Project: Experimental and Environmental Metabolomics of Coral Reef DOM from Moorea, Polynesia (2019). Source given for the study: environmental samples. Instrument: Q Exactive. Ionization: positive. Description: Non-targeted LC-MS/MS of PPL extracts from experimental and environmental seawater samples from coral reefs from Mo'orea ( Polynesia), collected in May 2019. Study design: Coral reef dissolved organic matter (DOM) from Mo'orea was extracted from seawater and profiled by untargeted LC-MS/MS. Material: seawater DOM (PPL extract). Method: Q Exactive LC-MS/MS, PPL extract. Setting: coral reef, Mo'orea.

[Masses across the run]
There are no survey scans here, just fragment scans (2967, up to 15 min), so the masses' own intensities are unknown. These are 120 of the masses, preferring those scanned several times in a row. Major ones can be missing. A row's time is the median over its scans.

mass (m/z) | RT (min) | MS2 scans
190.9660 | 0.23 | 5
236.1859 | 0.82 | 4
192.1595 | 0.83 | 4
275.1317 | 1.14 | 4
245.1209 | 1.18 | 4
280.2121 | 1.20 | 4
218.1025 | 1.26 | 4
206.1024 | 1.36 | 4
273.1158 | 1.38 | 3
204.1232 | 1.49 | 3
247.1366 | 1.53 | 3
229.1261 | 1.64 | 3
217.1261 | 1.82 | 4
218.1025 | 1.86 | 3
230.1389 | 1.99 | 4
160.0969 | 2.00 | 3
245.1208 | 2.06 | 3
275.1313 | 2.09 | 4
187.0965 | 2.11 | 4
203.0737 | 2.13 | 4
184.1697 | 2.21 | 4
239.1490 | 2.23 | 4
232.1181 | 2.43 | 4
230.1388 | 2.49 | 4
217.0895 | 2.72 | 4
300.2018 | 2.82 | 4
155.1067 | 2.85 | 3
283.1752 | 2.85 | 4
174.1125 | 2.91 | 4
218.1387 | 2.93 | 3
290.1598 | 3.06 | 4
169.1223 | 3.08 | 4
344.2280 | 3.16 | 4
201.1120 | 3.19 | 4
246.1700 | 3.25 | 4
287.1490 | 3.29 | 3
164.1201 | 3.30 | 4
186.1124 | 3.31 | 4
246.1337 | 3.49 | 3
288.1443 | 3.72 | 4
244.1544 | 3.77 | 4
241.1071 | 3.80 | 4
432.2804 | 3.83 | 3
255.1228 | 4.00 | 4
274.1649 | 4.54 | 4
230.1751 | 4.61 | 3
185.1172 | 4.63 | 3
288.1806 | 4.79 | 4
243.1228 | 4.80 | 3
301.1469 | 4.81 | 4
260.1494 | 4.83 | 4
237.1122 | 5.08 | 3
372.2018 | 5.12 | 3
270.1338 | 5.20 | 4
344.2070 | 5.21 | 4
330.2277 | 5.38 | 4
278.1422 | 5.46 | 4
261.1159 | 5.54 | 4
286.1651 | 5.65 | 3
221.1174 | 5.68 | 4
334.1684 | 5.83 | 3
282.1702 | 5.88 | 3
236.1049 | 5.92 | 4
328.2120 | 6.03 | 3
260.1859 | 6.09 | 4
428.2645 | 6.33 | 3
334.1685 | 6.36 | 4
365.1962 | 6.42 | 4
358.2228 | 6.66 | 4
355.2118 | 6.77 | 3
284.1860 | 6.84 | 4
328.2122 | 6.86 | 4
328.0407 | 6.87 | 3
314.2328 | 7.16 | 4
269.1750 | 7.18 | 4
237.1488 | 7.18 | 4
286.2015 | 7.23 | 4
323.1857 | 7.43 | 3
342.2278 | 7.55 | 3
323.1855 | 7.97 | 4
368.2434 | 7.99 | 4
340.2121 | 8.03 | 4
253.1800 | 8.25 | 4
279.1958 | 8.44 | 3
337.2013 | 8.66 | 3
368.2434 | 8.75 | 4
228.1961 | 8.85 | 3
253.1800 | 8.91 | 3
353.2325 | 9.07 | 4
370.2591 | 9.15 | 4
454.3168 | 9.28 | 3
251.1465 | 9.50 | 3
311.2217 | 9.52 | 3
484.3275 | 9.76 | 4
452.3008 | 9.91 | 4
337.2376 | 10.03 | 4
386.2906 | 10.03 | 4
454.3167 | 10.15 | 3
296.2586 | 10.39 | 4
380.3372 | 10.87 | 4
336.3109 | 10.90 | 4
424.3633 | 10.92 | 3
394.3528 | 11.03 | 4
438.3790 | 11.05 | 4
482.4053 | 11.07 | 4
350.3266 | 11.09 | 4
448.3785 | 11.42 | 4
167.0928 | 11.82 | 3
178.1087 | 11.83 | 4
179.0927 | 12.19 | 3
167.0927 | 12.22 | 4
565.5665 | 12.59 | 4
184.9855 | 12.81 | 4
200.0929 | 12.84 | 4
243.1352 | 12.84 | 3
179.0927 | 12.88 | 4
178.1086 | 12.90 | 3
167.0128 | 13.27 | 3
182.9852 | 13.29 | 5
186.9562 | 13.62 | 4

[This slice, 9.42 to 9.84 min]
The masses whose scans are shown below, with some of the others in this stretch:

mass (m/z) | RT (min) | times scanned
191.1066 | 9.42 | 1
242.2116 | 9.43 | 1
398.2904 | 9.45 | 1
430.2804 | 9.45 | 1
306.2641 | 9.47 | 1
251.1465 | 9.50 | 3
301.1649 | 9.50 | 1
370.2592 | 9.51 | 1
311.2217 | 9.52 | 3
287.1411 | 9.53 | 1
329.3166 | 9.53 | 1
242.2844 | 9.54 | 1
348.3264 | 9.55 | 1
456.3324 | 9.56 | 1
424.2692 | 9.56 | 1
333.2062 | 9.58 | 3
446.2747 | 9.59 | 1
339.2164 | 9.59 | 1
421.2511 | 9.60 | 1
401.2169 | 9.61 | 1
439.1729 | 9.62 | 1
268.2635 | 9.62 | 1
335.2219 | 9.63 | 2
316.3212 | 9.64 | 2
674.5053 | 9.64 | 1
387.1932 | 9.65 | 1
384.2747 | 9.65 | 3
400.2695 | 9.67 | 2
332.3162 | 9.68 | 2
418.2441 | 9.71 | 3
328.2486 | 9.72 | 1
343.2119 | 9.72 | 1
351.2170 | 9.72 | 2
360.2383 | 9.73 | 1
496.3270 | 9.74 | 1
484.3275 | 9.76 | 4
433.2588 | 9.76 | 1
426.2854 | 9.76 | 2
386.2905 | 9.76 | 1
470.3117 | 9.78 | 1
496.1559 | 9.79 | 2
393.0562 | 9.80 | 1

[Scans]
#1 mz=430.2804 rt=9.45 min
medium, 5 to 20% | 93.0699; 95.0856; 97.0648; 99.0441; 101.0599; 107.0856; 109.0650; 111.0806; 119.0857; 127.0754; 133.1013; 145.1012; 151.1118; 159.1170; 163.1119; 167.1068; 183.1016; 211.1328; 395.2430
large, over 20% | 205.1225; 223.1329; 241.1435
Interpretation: Likely formula C22H36O7 ([M+NH4]+, ion C22H40NO7+). (p = 0.98).
Peak formulas, by exact mass:
93.0699 C7H9+
95.0856 C7H11+
97.0648 C6H9O+
99.0441 C5H7O2+
101.0599 C5H9O2+
107.0856 C8H11+
109.0650 C7H9O+
111.0806 C7H11O+
119.0857 C9H11+
127.0754 C7H11O2+
151.1118 C10H15O+
159.1170 C12H15+
163.1119 C11H15O+
167.1068 C10H15O2+
183.1016 C10H15O3+
205.1225 C13H17O2+
211.1328 C12H19O3+
223.1329 C13H19O3+
241.1435 C13H21O4+
395.2430 C22H35O6+ loss of H2O + NH3

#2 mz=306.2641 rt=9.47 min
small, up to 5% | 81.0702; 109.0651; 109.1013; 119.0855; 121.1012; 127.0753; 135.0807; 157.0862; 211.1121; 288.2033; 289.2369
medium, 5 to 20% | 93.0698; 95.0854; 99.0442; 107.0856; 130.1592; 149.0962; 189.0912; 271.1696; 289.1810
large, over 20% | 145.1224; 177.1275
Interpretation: Tentative composition C16H36NO4+. This scan alone may not settle the call. (p = 0.74).
Peak formulas, by exact mass:
81.0702 C6H9+
93.0698 C7H9+
95.0854 C7H11+
99.0442 C5H7O2+
107.0856 C8H11+
109.0651 C7H9O+
109.1013 C8H13+
119.0855 C9H11+
127.0753 C7H11O2+
145.1224 C8H17O2+
157.0862 C8H13O3+
289.2369 C16H33O4+ loss of NH3

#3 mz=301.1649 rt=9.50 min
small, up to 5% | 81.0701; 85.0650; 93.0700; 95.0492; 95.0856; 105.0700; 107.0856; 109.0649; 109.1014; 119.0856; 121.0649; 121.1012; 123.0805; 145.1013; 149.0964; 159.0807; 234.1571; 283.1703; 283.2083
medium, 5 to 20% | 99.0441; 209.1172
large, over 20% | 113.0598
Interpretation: Tentative composition C15H25O6+. This ion alone may not settle the call. (p = 0.90).
Peak formulas, by exact mass:
95.0856 C7H11+
99.0441 C5H7O2+
113.0598 C6H9O2+
119.0856 C9H11+
209.1172 C12H17O3+ loss of C3H8O3

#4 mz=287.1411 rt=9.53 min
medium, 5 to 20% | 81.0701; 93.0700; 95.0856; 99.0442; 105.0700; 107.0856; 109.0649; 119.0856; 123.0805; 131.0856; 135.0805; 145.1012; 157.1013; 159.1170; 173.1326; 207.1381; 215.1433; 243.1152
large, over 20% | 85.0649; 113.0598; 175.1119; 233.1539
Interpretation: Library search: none. Formula candidates: C14H24O4P+, score 0.40; C15H24ClO3+, score 0.11. Small ions: 173.1326 C13H17+, 159.1170 C12H15+, 157.1013 C12H13+, 131.0856 C10H11+, 119.0856 C9H11+, 113.0598 C6H9O2+, 109.0649 C7H9O+, 107.0856 C8H11+, 105.0700 C8H9+, 99.0442 C5H7O2+, 95.0856 C7H11+, 93.0700 C7H9+, 85.0649 C5H9O+, 81.0701 C6H9+.

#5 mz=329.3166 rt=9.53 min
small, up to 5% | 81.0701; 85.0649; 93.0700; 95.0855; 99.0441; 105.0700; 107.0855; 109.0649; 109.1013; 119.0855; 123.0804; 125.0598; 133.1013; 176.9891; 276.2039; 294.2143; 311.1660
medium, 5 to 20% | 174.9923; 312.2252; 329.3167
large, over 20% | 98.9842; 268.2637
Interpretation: [M+H]+ of C19H40N2O2; a weak lead is N,N-dimethyl-3-(tetradecanoylamino)propan-1-amine oxide, CCCCCCCCCCCCCC(=O)NCCC[N+](C)(C)[O-] or something close to it. (p = 0.69). Class: Fatty Acyls.
Peak formulas, by exact mass:
95.0855 C7H11+
268.2637 C17H34NO+ loss of C2H7NO
329.3167 C19H41N2O2+ precursor

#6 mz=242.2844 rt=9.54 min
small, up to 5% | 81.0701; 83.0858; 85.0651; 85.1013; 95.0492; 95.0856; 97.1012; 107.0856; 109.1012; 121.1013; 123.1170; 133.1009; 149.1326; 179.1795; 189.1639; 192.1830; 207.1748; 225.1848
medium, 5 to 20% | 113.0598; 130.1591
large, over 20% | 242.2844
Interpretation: Composition C16H36N+; not identified further. (p = 1.00). Class: Organonitrogen compounds.
Peak formulas, by exact mass:
83.0858 C6H11+
85.1013 C6H13+
97.1012 C7H13+
130.1591 C8H20N+
242.2844 C16H36N+ precursor

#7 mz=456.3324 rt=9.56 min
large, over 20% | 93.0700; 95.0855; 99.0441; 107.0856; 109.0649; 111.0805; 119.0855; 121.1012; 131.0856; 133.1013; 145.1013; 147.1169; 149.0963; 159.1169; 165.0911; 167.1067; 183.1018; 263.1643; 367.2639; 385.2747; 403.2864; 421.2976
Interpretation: Likely formula C25H42O6 ([M+NH4]+, ion C25H46NO6+). (p = 0.96).
Peak formulas, by exact mass:
93.0700 C7H9+
95.0855 C7H11+
99.0441 C5H7O2+
107.0856 C8H11+
109.0649 C7H9O+
111.0805 C7H11O+
119.0855 C9H11+
131.0856 C10H11+
147.1169 C11H15+
159.1169 C12H15+
165.0911 C10H13O2+
167.1067 C10H15O2+
183.1018 C10H15O3+
367.2639 C25H35O2+
385.2747 C25H37O3+
Chance of each structure for C25H42O6 [M+NH4]+:
Herboxidiene, COC(C(C)O)C(C)C1OC1(C)CC(C)C=CC=C(C)C1OC(CC(=O)O)CCC1C, p=0.10
other, p=0.90

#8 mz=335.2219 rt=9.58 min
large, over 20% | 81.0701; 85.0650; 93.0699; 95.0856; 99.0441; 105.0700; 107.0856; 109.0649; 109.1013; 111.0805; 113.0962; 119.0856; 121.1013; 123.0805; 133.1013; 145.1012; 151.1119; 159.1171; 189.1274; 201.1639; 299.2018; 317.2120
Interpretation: Composition C20H31O4+; not identified further. (p = 1.00).
Peak formulas, by exact mass:
81.0701 C6H9+
85.0650 C5H9O+
93.0699 C7H9+
95.0856 C7H11+
99.0441 C5H7O2+
105.0700 C8H9+
107.0856 C8H11+
109.0649 C7H9O+
109.1013 C8H13+
111.0805 C7H11O+
113.0962 C7H13O+
119.0856 C9H11+
151.1119 C10H15O+
159.1171 C12H15+
189.1274 C13H17O+
201.1639 C15H21+
317.2120 C20H29O3+ loss of H2O

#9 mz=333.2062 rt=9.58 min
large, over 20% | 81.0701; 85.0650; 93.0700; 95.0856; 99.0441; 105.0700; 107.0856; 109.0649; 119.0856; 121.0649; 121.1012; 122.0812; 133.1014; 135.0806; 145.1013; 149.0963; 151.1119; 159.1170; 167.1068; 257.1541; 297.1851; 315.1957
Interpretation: Composition C20H29O4+; not identified further. (p = 1.00).
Peak formulas, by exact mass:
81.0701 C6H9+
85.0650 C5H9O+
93.0700 C7H9+
95.0856 C7H11+
99.0441 C5H7O2+
105.0700 C8H9+
107.0856 C8H11+
109.0649 C7H9O+
119.0856 C9H11+
121.0649 C8H9O+
151.1119 C10H15O+
159.1170 C12H15+
167.1068 C10H15O2+
257.1541 C17H21O2+ loss of C3H8O2
297.1851 C20H25O2+ loss of 2 H2O
315.1957 C20H27O3+ loss of H2O

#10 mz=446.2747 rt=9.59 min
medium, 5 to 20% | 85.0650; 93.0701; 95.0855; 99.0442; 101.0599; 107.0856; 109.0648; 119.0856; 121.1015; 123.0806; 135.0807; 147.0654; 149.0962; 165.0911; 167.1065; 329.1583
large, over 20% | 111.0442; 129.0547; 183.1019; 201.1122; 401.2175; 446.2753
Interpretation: Likely formula C22H36O8 ([M+NH4]+, ion C22H40NO8+). (p = 0.88).
Peak formulas, by exact mass:
85.0650 C5H9O+
93.0701 C7H9+
95.0855 C7H11+
99.0442 C5H7O2+
101.0599 C5H9O2+
107.0856 C8H11+
109.0648 C7H9O+
111.0442 C6H7O2+
119.0856 C9H11+
129.0547 C6H9O3+
147.0654 C6H11O4+
165.0911 C10H13O2+
167.1065 C10H15O2+
183.1019 C10H15O3+
201.1122 C10H17O4+
401.2175 C20H33O8+ loss of C2H7N
446.2753 C22H40NO8+ precursor

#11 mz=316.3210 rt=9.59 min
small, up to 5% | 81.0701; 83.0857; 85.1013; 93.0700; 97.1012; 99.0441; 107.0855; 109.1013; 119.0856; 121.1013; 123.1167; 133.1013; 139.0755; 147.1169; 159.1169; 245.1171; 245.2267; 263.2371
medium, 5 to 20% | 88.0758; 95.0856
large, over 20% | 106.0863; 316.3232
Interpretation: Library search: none. Formula candidates: C19H42NO2+, score 0.68. Under C19H42NO2+: assigned ions: 123.1167 C9H15+, 109.1013 C8H13+, 107.0855 C8H11+, 106.0863 C4H12NO2+, 97.1012 C7H13+, 95.0856 C7H11+, 93.0700 C7H9+, 88.0758 C4H10NO+, 85.1013 C6H13+, 83.0857 C6H11+, 81.0701 C6H9+.

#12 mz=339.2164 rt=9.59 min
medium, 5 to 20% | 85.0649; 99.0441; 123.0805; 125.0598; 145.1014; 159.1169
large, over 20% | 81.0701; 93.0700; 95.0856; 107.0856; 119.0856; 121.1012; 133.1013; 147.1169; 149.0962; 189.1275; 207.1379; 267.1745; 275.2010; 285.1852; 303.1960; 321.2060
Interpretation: Composition C19H31O5+; not identified further. (p = 0.99).
Peak formulas, by exact mass:
81.0701 C6H9+
85.0649 C5H9O+
93.0700 C7H9+
95.0856 C7H11+
99.0441 C5H7O2+
107.0856 C8H11+
119.0856 C9H11+
125.0598 C7H9O2+
147.1169 C11H15+
159.1169 C12H15+
189.1275 C13H17O+
207.1379 C13H19O2+
267.1745 C19H23O+
275.2010 C18H27O2+ loss of CH2O2 + H2O
285.1852 C19H25O2+ loss of 3 H2O
303.1960 C19H27O3+ loss of 2 H2O
321.2060 C19H29O4+ loss of H2O

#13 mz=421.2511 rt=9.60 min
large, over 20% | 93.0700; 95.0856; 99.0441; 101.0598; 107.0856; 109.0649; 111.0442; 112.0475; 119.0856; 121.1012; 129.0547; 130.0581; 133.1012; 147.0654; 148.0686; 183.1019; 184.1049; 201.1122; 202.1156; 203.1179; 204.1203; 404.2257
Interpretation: Likely magnesium adduct ion: MgC18H39NO8+. (p = 0.54)

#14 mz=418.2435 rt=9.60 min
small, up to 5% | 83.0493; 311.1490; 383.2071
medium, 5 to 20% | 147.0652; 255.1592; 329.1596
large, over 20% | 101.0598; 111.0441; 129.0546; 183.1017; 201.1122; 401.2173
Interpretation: [M+NH4]+ of C20H32O8. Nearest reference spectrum (AA-BD)2 cylic, O=C1CCCCC(=O)OCCCCOC(=O)CCCCC(=O)OCCCCO1; the fit is partial, so an isomer is as likely.
Peak formulas, by exact mass:
83.0493 C5H7O+
101.0598 C5H9O2+
111.0441 C6H7O2+
129.0546 C6H9O3+
147.0652 C6H11O4+
183.1017 C10H15O3+
201.1122 C10H17O4+
255.1592 C14H23O4+
401.2173 C20H33O8+ loss of NH3

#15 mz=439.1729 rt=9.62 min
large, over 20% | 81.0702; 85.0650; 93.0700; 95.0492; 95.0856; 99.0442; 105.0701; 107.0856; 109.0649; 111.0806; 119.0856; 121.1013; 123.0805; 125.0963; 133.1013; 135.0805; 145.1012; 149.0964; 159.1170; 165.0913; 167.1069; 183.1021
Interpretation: Likely formula C20H32O8 ([M+K]+, ion C20H32KO8+). This ion alone may not settle the call. (p = 0.78).
Peak formulas, by exact mass:
81.0702 C6H9+
85.0650 C5H9O+
93.0700 C7H9+
95.0492 C6H7O+
95.0856 C7H11+
99.0442 C5H7O2+
105.0701 C8H9+
107.0856 C8H11+
109.0649 C7H9O+
111.0806 C7H11O+
119.0856 C9H11+
125.0963 C8H13O+
159.1170 C12H15+
165.0913 C10H13O2+
167.1069 C10H15O2+
183.1021 C10H15O3+

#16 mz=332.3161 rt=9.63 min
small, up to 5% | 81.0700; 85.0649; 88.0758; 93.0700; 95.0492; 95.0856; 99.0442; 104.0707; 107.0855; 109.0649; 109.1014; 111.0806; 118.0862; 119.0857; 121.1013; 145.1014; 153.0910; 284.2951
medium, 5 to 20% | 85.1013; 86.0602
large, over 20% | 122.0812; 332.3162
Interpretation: Tentative composition C19H42NO3+. (p = 0.55).
Peak formulas, by exact mass:
85.1013 C6H13+
86.0602 C4H8NO+
95.0492 C6H7O+
118.0862 C5H12NO2+
122.0812 C4H12NO3+
332.3162 C19H42NO3+ precursor

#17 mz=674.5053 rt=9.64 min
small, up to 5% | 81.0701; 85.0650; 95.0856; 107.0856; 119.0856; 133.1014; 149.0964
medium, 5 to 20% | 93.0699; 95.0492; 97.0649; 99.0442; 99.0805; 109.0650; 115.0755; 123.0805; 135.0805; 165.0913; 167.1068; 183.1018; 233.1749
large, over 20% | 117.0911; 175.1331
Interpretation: Tentatively PPG (11), CC(O)COC(C)COC(C)COC(C)COC(C)COC(C)COC(C)COC(C)COC(C)COC(C)COC(C)CO (C33H68O12, [M+NH4]+). (p = 0.67). Class: Organooxygen compounds.
Peak formulas, by exact mass:
81.0701 C6H9+
85.0650 C5H9O+
93.0699 C7H9+
95.0492 C6H7O+
95.0856 C7H11+
97.0649 C6H9O+
99.0442 C5H7O2+
99.0805 C6H11O+
107.0856 C8H11+
109.0650 C7H9O+
115.0755 C6H11O2+
117.0911 C6H13O2+
119.0856 C9H11+
165.0913 C10H13O2+
167.1068 C10H15O2+
175.1331 C9H19O3+
183.1018 C10H15O3+
233.1749 C12H25O4+
Chance of each structure for C33H68O12 [M+NH4]+:
PPG (11), CC(O)COC(C)COC(C)COC(C)COC(C)COC(C)COC(C)COC(C)COC(C)COC(C)COC(C)CO, p=0.67
other, p=0.33

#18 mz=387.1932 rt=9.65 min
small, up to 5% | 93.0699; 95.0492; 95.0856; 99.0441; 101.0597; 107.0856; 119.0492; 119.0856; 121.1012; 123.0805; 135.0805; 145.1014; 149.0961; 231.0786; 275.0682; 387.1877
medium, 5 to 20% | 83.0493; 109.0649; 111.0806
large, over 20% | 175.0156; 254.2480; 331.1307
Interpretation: Tentative composition C21H27N2O5+. This scan alone may not settle the call. Some main peaks are unassigned, so the spectrum may be mixed.

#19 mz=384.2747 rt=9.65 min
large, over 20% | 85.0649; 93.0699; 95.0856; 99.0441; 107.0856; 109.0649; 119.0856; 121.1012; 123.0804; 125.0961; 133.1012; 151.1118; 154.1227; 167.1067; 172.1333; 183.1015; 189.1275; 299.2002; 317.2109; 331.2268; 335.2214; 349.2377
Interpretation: Tentative composition C21H38NO5+. (p = 0.84).
Peak formulas, by exact mass:
85.0649 C5H9O+
93.0699 C7H9+
95.0856 C7H11+
99.0441 C5H7O2+
107.0856 C8H11+
109.0649 C7H9O+
119.0856 C9H11+
125.0961 C8H13O+
151.1118 C10H15O+
154.1227 C9H16NO+
167.1067 C10H15O2+
172.1333 C9H18NO2+
183.1015 C10H15O3+
189.1275 C13H17O+
299.2002 C20H27O2+
317.2109 C20H29O3+
331.2268 C21H31O3+ loss of 2 H2O + NH3
335.2214 C20H31O4+
349.2377 C21H33O4+ loss of H2O + NH3

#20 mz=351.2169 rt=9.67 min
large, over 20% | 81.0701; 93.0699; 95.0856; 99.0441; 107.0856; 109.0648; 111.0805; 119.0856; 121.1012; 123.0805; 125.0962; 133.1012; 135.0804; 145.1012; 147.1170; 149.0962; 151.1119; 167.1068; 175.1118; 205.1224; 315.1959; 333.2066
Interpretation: Composition C20H31O5+; not identified further. (p = 0.95).
Peak formulas, by exact mass:
81.0701 C6H9+
93.0699 C7H9+
95.0856 C7H11+
99.0441 C5H7O2+
107.0856 C8H11+
109.0648 C7H9O+
111.0805 C7H11O+
119.0856 C9H11+
125.0962 C8H13O+
147.1170 C11H15+
151.1119 C10H15O+
167.1068 C10H15O2+
175.1118 C12H15O+
205.1224 C13H17O2+
315.1959 C20H27O3+ loss of 2 H2O
333.2066 C20H29O4+ loss of H2O

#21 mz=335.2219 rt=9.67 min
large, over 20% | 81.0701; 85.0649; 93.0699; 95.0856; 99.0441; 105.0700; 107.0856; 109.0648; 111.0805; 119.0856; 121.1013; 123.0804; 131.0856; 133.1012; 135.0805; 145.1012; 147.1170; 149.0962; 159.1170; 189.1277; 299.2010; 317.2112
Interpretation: Level 3: related to the [M+H-H2O]+ ion of Dihydroartemisinin, CC1CCC2C(C)C(O)OC3OC4(C)CCC1C32OO4, with +C5H8 (+68.0626 Da). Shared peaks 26, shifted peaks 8. That gives C20H31O4+. The scaffold is a hypothesis.
Peak formulas, by exact mass:
81.0701 C6H9+
85.0649 C5H9O+
93.0699 C7H9+
95.0856 C7H11+
105.0700 C8H9+
107.0856 C8H11+
109.0648 C7H9O+
119.0856 C9H11+
131.0856 C10H11+
147.1170 C11H15+
159.1170 C12H15+
189.1277 C13H17O+
299.2010 C20H27O2+ loss of 2 H2O
317.2112 C20H29O3+ loss of H2O

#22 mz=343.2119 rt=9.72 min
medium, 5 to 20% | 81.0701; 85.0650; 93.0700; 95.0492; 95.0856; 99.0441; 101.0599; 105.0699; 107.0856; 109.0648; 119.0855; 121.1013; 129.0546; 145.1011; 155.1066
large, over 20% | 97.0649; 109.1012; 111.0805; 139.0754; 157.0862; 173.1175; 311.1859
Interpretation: Likely formula C18H30O6 ([M+H]+, ion C18H31O6+). (p = 0.84).
Peak formulas, by exact mass:
81.0701 C6H9+
85.0650 C5H9O+
93.0700 C7H9+
95.0492 C6H7O+
95.0856 C7H11+
97.0649 C6H9O+
99.0441 C5H7O2+
101.0599 C5H9O2+
105.0699 C8H9+
107.0856 C8H11+
109.0648 C7H9O+
109.1012 C8H13+
111.0805 C7H11O+
119.0855 C9H11+
129.0546 C6H9O3+
139.0754 C8H11O2+
155.1066 C9H15O2+
157.0862 C8H13O3+
173.1175 C9H17O3+
311.1859 C17H27O5+ loss of CH4O

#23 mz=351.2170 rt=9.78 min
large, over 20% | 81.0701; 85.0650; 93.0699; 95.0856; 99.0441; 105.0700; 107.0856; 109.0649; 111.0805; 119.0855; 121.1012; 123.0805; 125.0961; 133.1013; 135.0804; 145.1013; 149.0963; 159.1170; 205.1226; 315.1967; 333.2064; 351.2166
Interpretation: Composition C20H31O5+; not identified further. (p = 0.95).
Peak formulas, by exact mass:
81.0701 C6H9+
85.0650 C5H9O+
93.0699 C7H9+
95.0856 C7H11+
99.0441 C5H7O2+
105.0700 C8H9+
107.0856 C8H11+
109.0649 C7H9O+
111.0805 C7H11O+
119.0855 C9H11+
125.0961 C8H13O+
159.1170 C12H15+
205.1226 C13H17O2+
315.1967 C20H27O3+ loss of 2 H2O
333.2064 C20H29O4+ loss of H2O
351.2166 C20H31O5+ precursor

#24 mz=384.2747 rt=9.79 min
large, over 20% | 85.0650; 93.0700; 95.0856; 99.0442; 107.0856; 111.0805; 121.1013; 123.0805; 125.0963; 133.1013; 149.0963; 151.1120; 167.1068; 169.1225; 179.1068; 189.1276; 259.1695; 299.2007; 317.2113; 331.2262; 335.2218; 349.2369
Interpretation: Likely formula C21H34O5 ([M+NH4]+, ion C21H38NO5+). (p = 0.98).
Peak formulas, by exact mass:
85.0650 C5H9O+
93.0700 C7H9+
95.0856 C7H11+
99.0442 C5H7O2+
107.0856 C8H11+
111.0805 C7H11O+
125.0963 C8H13O+
151.1120 C10H15O+
167.1068 C10H15O2+
169.1225 C10H17O2+
179.1068 C11H15O2+
189.1276 C13H17O+
299.2007 C20H27O2+
317.2113 C20H29O3+
331.2262 C21H31O3+ loss of 2 H2O + NH3
335.2218 C20H31O4+
349.2369 C21H33O4+ loss of H2O + NH3

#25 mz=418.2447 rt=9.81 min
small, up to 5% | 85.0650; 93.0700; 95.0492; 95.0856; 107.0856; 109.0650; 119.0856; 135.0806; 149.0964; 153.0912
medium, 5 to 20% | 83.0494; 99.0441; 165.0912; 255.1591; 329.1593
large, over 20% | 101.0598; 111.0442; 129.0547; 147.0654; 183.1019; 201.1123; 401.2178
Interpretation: Composition C20H36NO8+; not identified further. (p = 1.00).
Peak formulas, by exact mass:
83.0494 C5H7O+
85.0650 C5H9O+
93.0700 C7H9+
95.0856 C7H11+
99.0441 C5H7O2+
101.0598 C5H9O2+
107.0856 C8H11+
109.0650 C7H9O+
111.0442 C6H7O2+
129.0547 C6H9O3+
147.0654 C6H11O4+
165.0912 C10H13O2+
183.1019 C10H15O3+
201.1123 C10H17O4+
255.1591 C14H23O4+
329.1593 C16H25O7+ loss of C4H11NO
401.2178 C20H33O8+ loss of NH3

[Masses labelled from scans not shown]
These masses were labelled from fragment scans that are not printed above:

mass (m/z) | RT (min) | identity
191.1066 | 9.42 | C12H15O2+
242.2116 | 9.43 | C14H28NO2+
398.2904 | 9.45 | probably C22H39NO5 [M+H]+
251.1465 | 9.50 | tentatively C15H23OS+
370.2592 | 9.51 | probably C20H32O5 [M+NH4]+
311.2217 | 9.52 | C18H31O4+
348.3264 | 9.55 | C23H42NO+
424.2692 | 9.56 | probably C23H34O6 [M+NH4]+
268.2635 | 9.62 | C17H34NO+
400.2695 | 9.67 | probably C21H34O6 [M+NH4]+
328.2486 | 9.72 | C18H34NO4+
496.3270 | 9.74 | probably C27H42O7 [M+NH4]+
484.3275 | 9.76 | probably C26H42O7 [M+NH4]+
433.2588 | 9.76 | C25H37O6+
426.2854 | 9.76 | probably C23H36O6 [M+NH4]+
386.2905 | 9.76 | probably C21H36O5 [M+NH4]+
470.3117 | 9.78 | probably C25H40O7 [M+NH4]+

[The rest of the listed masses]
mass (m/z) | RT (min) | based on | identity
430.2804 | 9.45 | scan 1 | probably C22H36O7 [M+NH4]+
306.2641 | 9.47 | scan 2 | tentatively C16H36NO4+
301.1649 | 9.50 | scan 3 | tentatively C15H25O6+
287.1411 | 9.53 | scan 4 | unknown
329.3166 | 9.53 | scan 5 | tentatively N,N-dimethyl-3-(tetradecanoylamino)propan-1-amine oxide or an isomer, C19H40N2O2 [M+H]+, usually a lab contaminant
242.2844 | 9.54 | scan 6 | C16H36N+
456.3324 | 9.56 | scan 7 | probably C25H42O6 [M+NH4]+
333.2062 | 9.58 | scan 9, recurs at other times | C20H29O4+ (perhaps background, or a peak's tail)
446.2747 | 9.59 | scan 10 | probably C22H36O8 [M+NH4]+
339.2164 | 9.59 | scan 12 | C19H31O5+
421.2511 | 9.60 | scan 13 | probably a magnesium adduct ion
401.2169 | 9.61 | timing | probably [M+H]+ of the molecule that gives 439.1729 (C20H32O8)
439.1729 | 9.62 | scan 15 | probably C20H32O8 [M+K]+
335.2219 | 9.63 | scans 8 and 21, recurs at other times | C20H31O4+ (perhaps background, or a peak's tail)
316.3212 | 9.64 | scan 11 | unknown
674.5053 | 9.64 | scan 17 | tentatively PPG (11), C33H68O12 [M+NH4]+, usually a lab contaminant
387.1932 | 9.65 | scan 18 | tentatively C21H27N2O5+ (the spectrum may be mixed)
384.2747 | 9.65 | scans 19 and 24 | probably C21H34O5 [M+NH4]+
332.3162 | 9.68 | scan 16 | tentatively C19H42NO3+
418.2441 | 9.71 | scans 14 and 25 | tentatively (AA-BD)2 cylic or an isomer, C20H32O8 [M+NH4]+, usually a lab contaminant
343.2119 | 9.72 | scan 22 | probably C18H30O6 [M+H]+
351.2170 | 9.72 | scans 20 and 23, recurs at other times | C20H31O5+ (perhaps background, or a peak's tail)
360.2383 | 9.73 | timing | probably [M+NH4]+ of the molecule that gives 343.2119 (C18H30O6)
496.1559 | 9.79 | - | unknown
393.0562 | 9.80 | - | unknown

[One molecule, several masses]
- At 9.62 min, 2 masses probably come from one molecule, C20H32O8: 439.1729 [M+K]+ and 401.2169 [M+H]+.
- At 9.72 min, 2 masses probably come from one molecule, C18H30O6: 343.2119 [M+H]+ and 360.2383 [M+NH4]+.